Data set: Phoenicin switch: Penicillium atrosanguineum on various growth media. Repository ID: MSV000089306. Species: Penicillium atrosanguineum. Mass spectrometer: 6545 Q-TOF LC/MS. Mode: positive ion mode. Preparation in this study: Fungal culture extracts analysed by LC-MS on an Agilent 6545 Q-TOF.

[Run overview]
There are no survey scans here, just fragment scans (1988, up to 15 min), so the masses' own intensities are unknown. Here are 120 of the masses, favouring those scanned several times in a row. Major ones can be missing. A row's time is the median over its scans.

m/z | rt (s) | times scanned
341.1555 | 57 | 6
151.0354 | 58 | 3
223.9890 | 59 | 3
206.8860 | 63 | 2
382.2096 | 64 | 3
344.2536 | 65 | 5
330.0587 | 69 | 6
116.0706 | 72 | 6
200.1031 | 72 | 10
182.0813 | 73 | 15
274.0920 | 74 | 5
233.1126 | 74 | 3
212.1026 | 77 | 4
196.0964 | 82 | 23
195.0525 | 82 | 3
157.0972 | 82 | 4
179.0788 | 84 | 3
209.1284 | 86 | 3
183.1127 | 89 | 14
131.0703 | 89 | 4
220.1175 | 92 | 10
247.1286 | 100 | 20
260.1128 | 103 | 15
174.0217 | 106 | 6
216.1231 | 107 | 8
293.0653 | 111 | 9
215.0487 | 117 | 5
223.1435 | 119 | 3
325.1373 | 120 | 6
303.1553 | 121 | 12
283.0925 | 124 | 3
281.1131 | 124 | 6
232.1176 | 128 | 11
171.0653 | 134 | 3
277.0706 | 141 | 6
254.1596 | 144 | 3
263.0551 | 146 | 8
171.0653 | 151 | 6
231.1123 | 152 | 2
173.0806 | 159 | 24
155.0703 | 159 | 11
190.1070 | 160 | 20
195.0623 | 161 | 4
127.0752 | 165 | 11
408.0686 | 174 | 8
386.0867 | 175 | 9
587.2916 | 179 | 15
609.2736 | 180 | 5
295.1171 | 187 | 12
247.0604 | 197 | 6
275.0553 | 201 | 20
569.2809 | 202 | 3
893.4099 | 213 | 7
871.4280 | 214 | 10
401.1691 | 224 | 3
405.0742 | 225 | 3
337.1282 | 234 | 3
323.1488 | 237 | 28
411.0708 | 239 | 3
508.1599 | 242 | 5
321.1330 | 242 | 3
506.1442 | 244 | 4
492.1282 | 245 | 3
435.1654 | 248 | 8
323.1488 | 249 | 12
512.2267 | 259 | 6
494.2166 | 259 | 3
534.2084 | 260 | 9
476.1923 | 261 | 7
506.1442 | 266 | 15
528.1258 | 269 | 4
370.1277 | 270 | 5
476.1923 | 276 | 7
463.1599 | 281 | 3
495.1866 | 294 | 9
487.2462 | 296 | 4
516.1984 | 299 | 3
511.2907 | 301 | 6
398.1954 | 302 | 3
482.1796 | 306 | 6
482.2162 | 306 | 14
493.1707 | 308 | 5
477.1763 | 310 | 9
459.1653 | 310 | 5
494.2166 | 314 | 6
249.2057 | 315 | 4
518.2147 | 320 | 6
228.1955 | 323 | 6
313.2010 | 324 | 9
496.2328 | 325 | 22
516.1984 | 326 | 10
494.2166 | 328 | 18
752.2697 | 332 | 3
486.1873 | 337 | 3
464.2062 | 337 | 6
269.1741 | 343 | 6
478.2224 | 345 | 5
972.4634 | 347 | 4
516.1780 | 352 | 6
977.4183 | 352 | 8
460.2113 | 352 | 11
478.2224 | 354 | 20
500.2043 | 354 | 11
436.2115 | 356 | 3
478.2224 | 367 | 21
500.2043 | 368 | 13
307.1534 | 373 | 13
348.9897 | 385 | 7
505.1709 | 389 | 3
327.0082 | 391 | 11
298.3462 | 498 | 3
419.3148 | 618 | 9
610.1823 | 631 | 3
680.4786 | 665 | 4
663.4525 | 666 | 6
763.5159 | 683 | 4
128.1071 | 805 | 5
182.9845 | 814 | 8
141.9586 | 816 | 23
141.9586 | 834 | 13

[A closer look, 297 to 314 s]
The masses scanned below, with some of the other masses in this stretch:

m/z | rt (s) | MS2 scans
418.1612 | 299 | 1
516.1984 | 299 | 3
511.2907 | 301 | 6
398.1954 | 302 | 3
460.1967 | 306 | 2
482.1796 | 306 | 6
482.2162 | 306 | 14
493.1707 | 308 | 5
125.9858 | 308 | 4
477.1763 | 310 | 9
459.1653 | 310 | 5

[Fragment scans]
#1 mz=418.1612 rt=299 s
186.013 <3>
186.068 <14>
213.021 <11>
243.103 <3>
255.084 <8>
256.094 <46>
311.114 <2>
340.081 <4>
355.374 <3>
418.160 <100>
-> Tentative composition C23H25NNaO5+. This ion alone may not settle the call. (p = 0.75).
Peak formulas, by exact mass: 186.068: C12H10O2+• | 256.094: C13H15NNaO3+ | 418.160: C23H25NNaO5+ (precursor)

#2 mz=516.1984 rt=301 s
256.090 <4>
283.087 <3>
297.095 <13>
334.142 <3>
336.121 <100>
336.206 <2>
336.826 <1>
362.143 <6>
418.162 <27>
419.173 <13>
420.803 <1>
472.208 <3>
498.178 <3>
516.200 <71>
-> Ion C28H31NNaO7+, likely [M+Na]+ of C28H31NO7; structure open. (p = 0.94).
Peak formulas, by exact mass: 419.173: C25H25NO5+• | 516.200: C28H31NNaO7+ (precursor)

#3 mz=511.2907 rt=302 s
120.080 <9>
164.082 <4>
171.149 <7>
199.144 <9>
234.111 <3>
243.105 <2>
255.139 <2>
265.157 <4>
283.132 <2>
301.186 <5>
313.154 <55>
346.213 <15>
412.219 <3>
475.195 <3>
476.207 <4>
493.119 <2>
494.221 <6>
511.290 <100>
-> Ion C28H39N4O5+, likely [M+H]+ of C28H38N4O5; structure open. (p = 0.95). Class: Polypeptides.
Possible structures for C28H38N4O5 [M+H]+ (probability): CC(C)C(N)C(=O)NC(C(=O)NC(Cc1ccccc1)C(=O)NC(Cc1ccccc1)C(=O)O)C(C)C (in silico): 20% | Bilaid A, CC(C)C(NC(=O)C(N)Cc1ccccc1)C(=O)NC(C(=O)NC(Cc1ccccc1)C(=O)O)C(C)C: 3% | other: 77%
Peak formulas, by exact mass: 120.080: C8H10N+ | 164.082: C8H10N3O+ | 171.149: C9H19N2O+ | 199.144: C10H19N2O2+ | 234.111: C13H16NO3+ | 255.139: C17H19O2+ | 301.186: C13H25N4O4+ | 313.154: C18H21N2O3+ | 346.213: C19H28N3O3+ | 511.290: C28H39N4O5+ (precursor)

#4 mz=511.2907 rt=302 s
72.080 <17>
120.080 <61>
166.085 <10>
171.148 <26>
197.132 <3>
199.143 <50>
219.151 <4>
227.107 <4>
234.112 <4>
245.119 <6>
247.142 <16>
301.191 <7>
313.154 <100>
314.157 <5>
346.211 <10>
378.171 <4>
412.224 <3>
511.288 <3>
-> Ion C28H39N4O5+, likely [M+H]+ of C28H38N4O5; structure open. (p = 0.99). Class: Polypeptides.
Possible structures for C28H38N4O5 [M+H]+ (probability): CC(C)C(N)C(=O)NC(C(=O)NC(Cc1ccccc1)C(=O)NC(Cc1ccccc1)C(=O)O)C(C)C (in silico): 20% | Bilaid A, CC(C)C(NC(=O)C(N)Cc1ccccc1)C(=O)NC(C(=O)NC(Cc1ccccc1)C(=O)O)C(C)C: 3% | other: 77%
Peak formulas, by exact mass: 72.080: C4H10N+ | 120.080: C8H10N+ | 171.148: C9H19N2O+ | 199.143: C10H19N2O2+ | 227.107: C15H15O2+ | 234.112: C13H16NO3+ | 247.142: C14H19N2O2+ | 301.191: C18H25N2O2+ | 313.154: C18H21N2O3+ | 346.211: C19H28N3O3+ | 511.288: C28H39N4O5+ (precursor)

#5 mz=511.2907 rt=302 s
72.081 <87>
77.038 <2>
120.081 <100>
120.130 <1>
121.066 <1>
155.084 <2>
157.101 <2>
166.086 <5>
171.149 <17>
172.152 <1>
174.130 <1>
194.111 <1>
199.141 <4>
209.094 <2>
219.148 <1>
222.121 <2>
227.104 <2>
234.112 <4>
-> Composition C28H39N4O5+; not identified further. (p = 1.00). Class: Polypeptides.
Peak formulas, by exact mass: 72.081: C4H10N+ | 120.081: C8H10N+ | 166.086: C9H12NO2+ | 171.149: C9H19N2O+ | 234.112: C13H16NO3+

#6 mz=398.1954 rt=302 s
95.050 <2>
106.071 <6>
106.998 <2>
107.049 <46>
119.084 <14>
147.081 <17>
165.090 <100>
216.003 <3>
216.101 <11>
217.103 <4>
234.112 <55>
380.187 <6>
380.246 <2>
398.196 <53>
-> Composition C23H28NO5+; not identified further. May be an in-source fragment. (p = 0.93).
Peak formulas, by exact mass: 107.049: C7H7O+ | 147.081: C10H11O+ | 165.090: C10H13O2+ | 216.101: C13H14NO2+ | 234.112: C13H16NO3+ | 380.187: C23H26NO4+ loss of H2O | 398.196: C23H28NO5+ (precursor)

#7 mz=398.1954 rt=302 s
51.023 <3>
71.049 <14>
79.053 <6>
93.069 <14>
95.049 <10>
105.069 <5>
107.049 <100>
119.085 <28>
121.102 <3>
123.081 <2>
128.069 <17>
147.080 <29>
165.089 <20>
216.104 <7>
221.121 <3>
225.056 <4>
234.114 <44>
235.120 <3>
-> Composition C23H28NO5+; not identified further. May be an in-source fragment. (p = 0.93).
Peak formulas, by exact mass: 71.049: C4H7O+ | 79.053: C6H7+ | 93.069: C7H9+ | 95.049: C6H7O+ | 105.069: C8H9+ | 107.049: C7H7O+ | 119.085: C9H11+ | 147.080: C10H11O+

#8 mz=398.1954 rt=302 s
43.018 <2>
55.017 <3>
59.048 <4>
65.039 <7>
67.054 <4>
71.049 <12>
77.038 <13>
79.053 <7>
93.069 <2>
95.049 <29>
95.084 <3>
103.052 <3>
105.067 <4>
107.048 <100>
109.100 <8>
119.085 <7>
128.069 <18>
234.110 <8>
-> Tentative composition C23H28NO5+. May be an in-source fragment. (p = 0.73).
Peak formulas, by exact mass: 65.039: C5H5+ | 67.054: C5H7+ | 71.049: C4H7O+ | 77.038: C6H5+ | 79.053: C6H7+ | 95.049: C6H7O+ | 107.048: C7H7O+ | 109.100: C8H13+ | 119.085: C9H11+

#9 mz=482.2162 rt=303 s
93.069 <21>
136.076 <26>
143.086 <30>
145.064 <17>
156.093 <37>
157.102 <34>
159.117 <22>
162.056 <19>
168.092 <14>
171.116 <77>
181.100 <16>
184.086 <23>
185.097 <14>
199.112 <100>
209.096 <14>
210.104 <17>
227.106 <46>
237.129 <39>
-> Composition C27H32NO7+; not identified further. (p = 0.91).
Peak formulas, by exact mass: 93.069: C7H9+ | 136.076: C8H10NO+ | 143.086: C11H11+ | 145.064: C10H9O+ | 156.093: C12H12+• | 157.102: C12H13+ | 159.117: C12H15+ | 168.092: C13H12+• | 171.116: C13H15+ | 181.100: C14H13+ | 185.097: C13H13O+ | 199.112: C14H15O+ | 209.096: C15H13O+ | 210.104: C15H14O+• | 227.106: C15H15O2+

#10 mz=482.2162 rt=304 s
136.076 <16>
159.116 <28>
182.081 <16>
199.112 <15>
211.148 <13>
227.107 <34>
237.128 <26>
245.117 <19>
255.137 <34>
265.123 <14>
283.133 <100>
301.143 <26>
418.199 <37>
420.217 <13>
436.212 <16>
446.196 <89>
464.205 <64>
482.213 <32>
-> Ion C27H32NO7+, likely [M+H]+ of C27H31NO7; structure open. (p = 0.88).
Possible structures for C27H31NO7 [M+H]+ (probability): CC(C=CC(=O)C(C)C(=O)NC(Cc1ccc(O)cc1)C(=O)O)=CC=CC(C)=CC(C)=CC(=O)O (in silico): 10% | other: 90%
Peak formulas, by exact mass: 136.076: C8H10NO+ | 159.116: C12H15+ | 182.081: C9H12NO3+ | 199.112: C14H15O+ | 211.148: C16H19+ | 227.107: C15H15O2+ | 237.128: C17H17O+ | 245.117: C15H17O3+ | 255.137: C17H19O2+ | 265.123: C18H17O2+ | 283.133: C18H19O3+ | 301.143: C18H21O4+ | 418.199: C26H28NO4+ loss of CH2O2 + H2O | 420.217: C26H30NO4+ loss of CH2O3 | 436.212: C26H30NO5+ loss of CH2O2 | 446.196: C27H28NO5+ loss of 2 H2O | 464.205: C27H30NO6+ loss of H2O | 482.213: C27H32NO7+ (precursor)

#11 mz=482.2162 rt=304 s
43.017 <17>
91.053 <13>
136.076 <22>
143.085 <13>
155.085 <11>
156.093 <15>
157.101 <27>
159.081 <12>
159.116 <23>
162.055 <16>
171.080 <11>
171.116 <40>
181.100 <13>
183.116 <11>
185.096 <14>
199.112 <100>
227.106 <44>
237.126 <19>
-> Composition C27H32NO7+; not identified further. (p = 0.95).
Peak formulas, by exact mass: 43.017: C2H3O+ | 91.053: C7H7+ | 136.076: C8H10NO+ | 143.085: C11H11+ | 155.085: C12H11+ | 156.093: C12H12+• | 157.101: C12H13+ | 159.081: C11H11O+ | 159.116: C12H15+ | 162.055: C9H8NO2+ | 171.080: C12H11O+ | 171.116: C13H15+ | 181.100: C14H13+ | 183.116: C14H15+ | 185.096: C13H13O+ | 199.112: C14H15O+ | 227.106: C15H15O2+ | 237.126: C17H17O+

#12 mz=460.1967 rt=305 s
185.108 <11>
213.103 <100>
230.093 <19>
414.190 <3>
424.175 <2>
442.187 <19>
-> Ion C25H26N5O4+, likely [M+H]+ of C25H25N5O4; structure open. (p = 0.86).
Possible structures for C25H25N5O4 [M+H]+ (probability): CC1NC(=O)C(CC2(O)c3ccccc3N3C(=O)C(C)(C)NC32)n2c1nc1ccccc1c2=O: 38% | CCC1NC2N(C1=O)c1ccccc1C2(O)CC1C(=O)NC(C)c2nc3ccccc3c(=O)n21 (in silico): 13% | other: 49%
Peak formulas, by exact mass: 185.108: C12H13N2+ | 213.103: C13H13N2O+ | 230.093: C12H12N3O2+ | 442.187: C25H24N5O3+ loss of H2O

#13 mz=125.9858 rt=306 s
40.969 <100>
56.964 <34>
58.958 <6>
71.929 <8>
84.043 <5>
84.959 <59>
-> Likely inorganic or metal-containing ion. (p = 0.80)

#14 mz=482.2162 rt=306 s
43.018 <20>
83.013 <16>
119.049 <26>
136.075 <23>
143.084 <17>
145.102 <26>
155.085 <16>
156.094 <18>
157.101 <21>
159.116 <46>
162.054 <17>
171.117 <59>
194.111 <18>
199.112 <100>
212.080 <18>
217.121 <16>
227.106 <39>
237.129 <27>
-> Ion C27H32NO7+, likely [M+H]+ of C27H31NO7; structure open. (p = 0.84).
Peak formulas, by exact mass: 43.018: C2H3O+ | 83.013: C4H3O2+ | 119.049: C8H7O+ | 136.075: C8H10NO+ | 145.102: C11H13+ | 155.085: C12H11+ | 156.094: C12H12+• | 157.101: C12H13+ | 159.116: C12H15+ | 171.117: C13H15+ | 199.112: C14H15O+ | 217.121: C14H17O2+ | 227.106: C15H15O2+

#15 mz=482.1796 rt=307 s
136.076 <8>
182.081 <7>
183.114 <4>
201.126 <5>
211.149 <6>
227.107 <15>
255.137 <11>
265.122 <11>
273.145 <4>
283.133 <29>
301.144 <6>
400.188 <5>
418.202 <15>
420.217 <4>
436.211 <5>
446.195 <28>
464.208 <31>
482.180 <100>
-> Appears at about the same time as scan 12, and together they fit one molecule, C25H25N5O4, as [M+H]+ there and [M+Na]+ here. That would make the ion C25H25N5NaO4+.
Peak formulas, by exact mass: 136.076: C8H10NO+ | 182.081: C9H12NO3+ | 201.126: C14H17O+ | 211.149: C16H19+ | 227.107: C15H15O2+ | 255.137: C17H19O2+ | 265.122: C18H17O2+ | 283.133: C18H19O3+ | 482.180: C25H25N5NaO4+ (precursor)

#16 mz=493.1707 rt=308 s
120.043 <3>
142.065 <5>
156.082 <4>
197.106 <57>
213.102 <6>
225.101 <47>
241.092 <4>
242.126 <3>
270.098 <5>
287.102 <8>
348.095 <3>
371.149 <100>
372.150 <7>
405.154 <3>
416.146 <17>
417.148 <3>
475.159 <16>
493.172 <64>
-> Ion C25H25N4O7+, likely [M+H]+ of C25H24N4O7; structure open. (p = 0.98). Class: Carboxylic acids and derivatives.
Possible structures for C25H24N4O7 [M+H]+ (probability): CC(=O)OC1(CC(C(=O)O)n2cnc3ccccc3c2=O)c2ccccc2N2C(=O)C(C)(C)N(O)C21 (in silico): 15% | CC(=O)ON1C2N(C(=O)C1(C)C)c1ccccc1C2(O)CC(C(=O)O)n1cnc2ccccc2c1=O (in silico): 6% | other: 79%
Peak formulas, by exact mass: 142.065: C10H8N+ | 197.106: C13H13N2+ | 213.102: C13H13N2O+ | 225.101: C14H13N2O+ | 270.098: C12H16NO6+ | 287.102: C15H15N2O4+ | 475.159: C25H23N4O6+ loss of H2O | 493.172: C25H25N4O7+ (precursor)

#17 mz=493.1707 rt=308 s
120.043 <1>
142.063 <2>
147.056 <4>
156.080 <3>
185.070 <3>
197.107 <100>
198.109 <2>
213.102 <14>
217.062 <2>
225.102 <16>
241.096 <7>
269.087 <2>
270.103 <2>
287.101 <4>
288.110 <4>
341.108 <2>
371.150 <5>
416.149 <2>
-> Ion C25H25N4O7+, likely [M+H]+ of C25H24N4O7; structure open. (p = 0.99). Class: Carboxylic acids and derivatives.
Possible structures for C25H24N4O7 [M+H]+ (probability): CC(=O)OC1(CC(C(=O)O)n2cnc3ccccc3c2=O)c2ccccc2N2C(=O)C(C)(C)N(O)C21 (in silico): 13% | CC(=O)ON1C2N(C(=O)C1(C)C)c1ccccc1C2(O)CC(C(=O)O)n1cnc2ccccc2c1=O (in silico): 5% | other: 82%
Peak formulas, by exact mass: 197.107: C13H13N2+ | 213.102: C13H13N2O+ | 225.102: C14H13N2O+ | 241.096: C14H13N2O2+ | 287.101: C15H15N2O4+

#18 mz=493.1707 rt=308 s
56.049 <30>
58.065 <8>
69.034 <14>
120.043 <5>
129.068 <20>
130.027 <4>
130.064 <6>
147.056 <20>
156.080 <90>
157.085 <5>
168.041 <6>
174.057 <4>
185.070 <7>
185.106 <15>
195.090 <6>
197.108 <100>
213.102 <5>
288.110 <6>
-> Ion C25H25N4O7+, likely [M+H]+ of C25H24N4O7; structure open. (p = 0.90).
Peak formulas, by exact mass: 56.049: C3H6N+ | 58.065: C3H8N+ | 69.034: C4H5O+ | 130.064: C9H8N+ | 147.056: C8H7N2O+ | 156.080: C11H10N+ | 185.070: C11H9N2O+ | 185.106: C12H13N2+ | 197.108: C13H13N2+ | 213.102: C13H13N2O+

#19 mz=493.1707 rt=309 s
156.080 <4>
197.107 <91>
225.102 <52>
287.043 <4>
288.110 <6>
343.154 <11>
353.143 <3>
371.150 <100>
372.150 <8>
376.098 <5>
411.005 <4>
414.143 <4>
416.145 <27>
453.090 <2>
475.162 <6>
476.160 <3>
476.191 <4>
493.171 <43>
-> Ion C25H25N4O7+, likely [M+H]+ of C25H24N4O7; structure open. (p = 0.98).
Possible structures for C25H24N4O7 [M+H]+ (probability): CC(=O)OC1(CC(C(=O)O)n2cnc3ccccc3c2=O)c2ccccc2N2C(=O)C(C)(C)N(O)C21 (in silico): 15% | CC(=O)ON1C2N(C(=O)C1(C)C)c1ccccc1C2(O)CC(C(=O)O)n1cnc2ccccc2c1=O (in silico): 6% | other: 79%
Peak formulas, by exact mass: 197.107: C13H13N2+ | 225.102: C14H13N2O+ | 414.143: C24H20N3O4+ loss of CH5NO3 | 416.145: C20H22N3O7+ loss of C5H3N | 475.162: C25H23N4O6+ loss of H2O | 493.171: C25H25N4O7+ (precursor)

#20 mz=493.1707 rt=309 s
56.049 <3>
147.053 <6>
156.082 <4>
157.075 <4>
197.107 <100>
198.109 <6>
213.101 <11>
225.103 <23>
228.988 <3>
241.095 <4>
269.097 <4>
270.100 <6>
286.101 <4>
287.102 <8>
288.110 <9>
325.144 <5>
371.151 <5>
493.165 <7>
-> Ion C25H25N4O7+, likely [M+H]+ of C25H24N4O7; structure open. (p = 0.97). Class: Carboxylic acids and derivatives.
Possible structures for C25H24N4O7 [M+H]+ (probability): CC(=O)OC1(CC(C(=O)O)n2cnc3ccccc3c2=O)c2ccccc2N2C(=O)C(C)(C)N(O)C21 (in silico): 13% | CC(=O)ON1C2N(C(=O)C1(C)C)c1ccccc1C2(O)CC(C(=O)O)n1cnc2ccccc2c1=O (in silico): 5% | other: 82%
Peak formulas, by exact mass: 197.107: C13H13N2+ | 213.101: C13H13N2O+ | 225.103: C14H13N2O+ | 287.102: C15H15N2O4+ | 493.165: C25H25N4O7+ (precursor)

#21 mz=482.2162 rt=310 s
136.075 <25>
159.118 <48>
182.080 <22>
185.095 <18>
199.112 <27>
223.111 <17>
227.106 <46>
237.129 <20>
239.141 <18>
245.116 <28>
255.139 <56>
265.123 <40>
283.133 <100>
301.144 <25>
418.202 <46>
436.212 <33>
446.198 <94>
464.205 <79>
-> Ion C27H32NO7+, likely [M+H]+ of C27H31NO7; structure open. (p = 0.88). Class: Carboxylic acids and derivatives.
Possible structures for C27H31NO7 [M+H]+ (probability): CC(C=CC(=O)C(C)C(=O)NC(Cc1ccc(O)cc1)C(=O)O)=CC=CC(C)=CC(C)=CC(=O)O (in silico): 10% | other: 90%
Peak formulas, by exact mass: 136.075: C8H10NO+ | 159.118: C12H15+ | 182.080: C9H12NO3+ | 185.095: C13H13O+ | 199.112: C14H15O+ | 223.111: C16H15O+ | 227.106: C15H15O2+ | 239.141: C17H19O+ | 245.116: C15H17O3+ | 255.139: C17H19O2+ | 265.123: C18H17O2+ | 283.133: C18H19O3+ | 301.144: C18H21O4+ | 418.202: C26H28NO4+ loss of CH2O2 + H2O | 436.212: C26H30NO5+ loss of CH2O2 | 446.198: C27H28NO5+ loss of 2 H2O | 464.205: C27H30NO6+ loss of H2O

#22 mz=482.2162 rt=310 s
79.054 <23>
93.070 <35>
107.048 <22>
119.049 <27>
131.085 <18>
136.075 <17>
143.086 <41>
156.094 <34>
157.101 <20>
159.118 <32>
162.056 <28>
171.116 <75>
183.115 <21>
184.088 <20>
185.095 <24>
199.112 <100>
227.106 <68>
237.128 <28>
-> Composition C27H32NO7+; not identified further. (p = 0.95).
Peak formulas, by exact mass: 79.054: C6H7+ | 93.070: C7H9+ | 107.048: C7H7O+ | 119.049: C8H7O+ | 131.085: C10H11+ | 136.075: C8H10NO+ | 143.086: C11H11+ | 156.094: C12H12+• | 157.101: C12H13+ | 162.056: C9H8NO2+ | 171.116: C13H15+ | 183.115: C14H15+ | 184.088: C13H12O+• | 185.095: C13H13O+ | 199.112: C14H15O+ | 227.106: C15H15O2+ | 237.128: C17H17O+

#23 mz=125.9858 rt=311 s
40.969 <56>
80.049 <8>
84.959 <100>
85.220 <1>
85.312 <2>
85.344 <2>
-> Likely inorganic or metal-containing ion. A better scan would help confirm this. (p = 0.61)

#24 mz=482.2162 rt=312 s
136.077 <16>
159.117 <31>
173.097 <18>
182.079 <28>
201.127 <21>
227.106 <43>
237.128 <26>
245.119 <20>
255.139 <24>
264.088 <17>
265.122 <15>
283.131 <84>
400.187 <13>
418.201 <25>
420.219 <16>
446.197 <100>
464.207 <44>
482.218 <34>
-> Composition C27H32NO7+; not identified further. (p = 1.00).
Peak formulas, by exact mass: 159.117: C12H15+ | 201.127: C14H17O+ | 227.106: C15H15O2+ | 237.128: C17H17O+ | 245.119: C18H15N+• | 255.139: C17H19O2+ | 264.088: C13H14NO5+ | 265.122: C18H17O2+ | 283.131: C18H19O3+ | 400.187: C23H28O6+• | 418.201: C26H28NO4+ loss of CH2O2 + H2O | 420.219: C26H30NO4+ loss of CH2O3 | 446.197: C27H28NO5+ loss of 2 H2O | 464.207: C27H30NO6+ loss of H2O | 482.218: C27H32NO7+ (precursor)

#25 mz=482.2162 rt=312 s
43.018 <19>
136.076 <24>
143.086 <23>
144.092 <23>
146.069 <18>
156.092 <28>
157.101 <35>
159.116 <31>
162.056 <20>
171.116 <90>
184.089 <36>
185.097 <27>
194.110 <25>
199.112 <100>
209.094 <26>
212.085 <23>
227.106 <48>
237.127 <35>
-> Composition C27H32NO7+; not identified further. (p = 0.95).
Peak formulas, by exact mass: 43.018: C2H3O+ | 136.076: C8H10NO+ | 143.086: C11H11+ | 144.092: C11H12+• | 157.101: C12H13+ | 159.116: C12H15+ | 171.116: C13H15+ | 184.089: C13H12O+• | 194.110: C15H14+• | 199.112: C14H15O+ | 227.106: C15H15O2+ | 237.127: C17H17O+

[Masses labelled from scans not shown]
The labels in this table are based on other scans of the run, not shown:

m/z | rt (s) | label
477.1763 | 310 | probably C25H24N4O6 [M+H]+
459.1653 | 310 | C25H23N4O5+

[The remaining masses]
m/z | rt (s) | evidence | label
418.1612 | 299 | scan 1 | tentatively C23H25NNaO5+
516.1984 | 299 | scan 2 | probably C28H31NO7 [M+Na]+
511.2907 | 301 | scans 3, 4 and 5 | probably C28H38N4O5 [M+H]+
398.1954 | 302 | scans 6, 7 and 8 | C23H28NO5+
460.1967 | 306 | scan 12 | probably C25H25N5O4 [M+H]+
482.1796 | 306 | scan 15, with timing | probably [M+Na]+ of the molecule that gives 460.1967 (C25H25N5O4)
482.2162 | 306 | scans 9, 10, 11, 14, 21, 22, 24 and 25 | probably C27H31NO7 [M+H]+
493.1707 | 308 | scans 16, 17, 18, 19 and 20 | probably C25H24N4O7 [M+H]+
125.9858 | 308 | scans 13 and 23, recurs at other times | probably an inorganic or metal-containing ion (perhaps background, or a peak's tail)

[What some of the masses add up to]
- At 306 s, 2 masses probably come from one molecule, C25H25N5O4: 460.1967 [M+H]+ and 482.1796 [M+Na]+.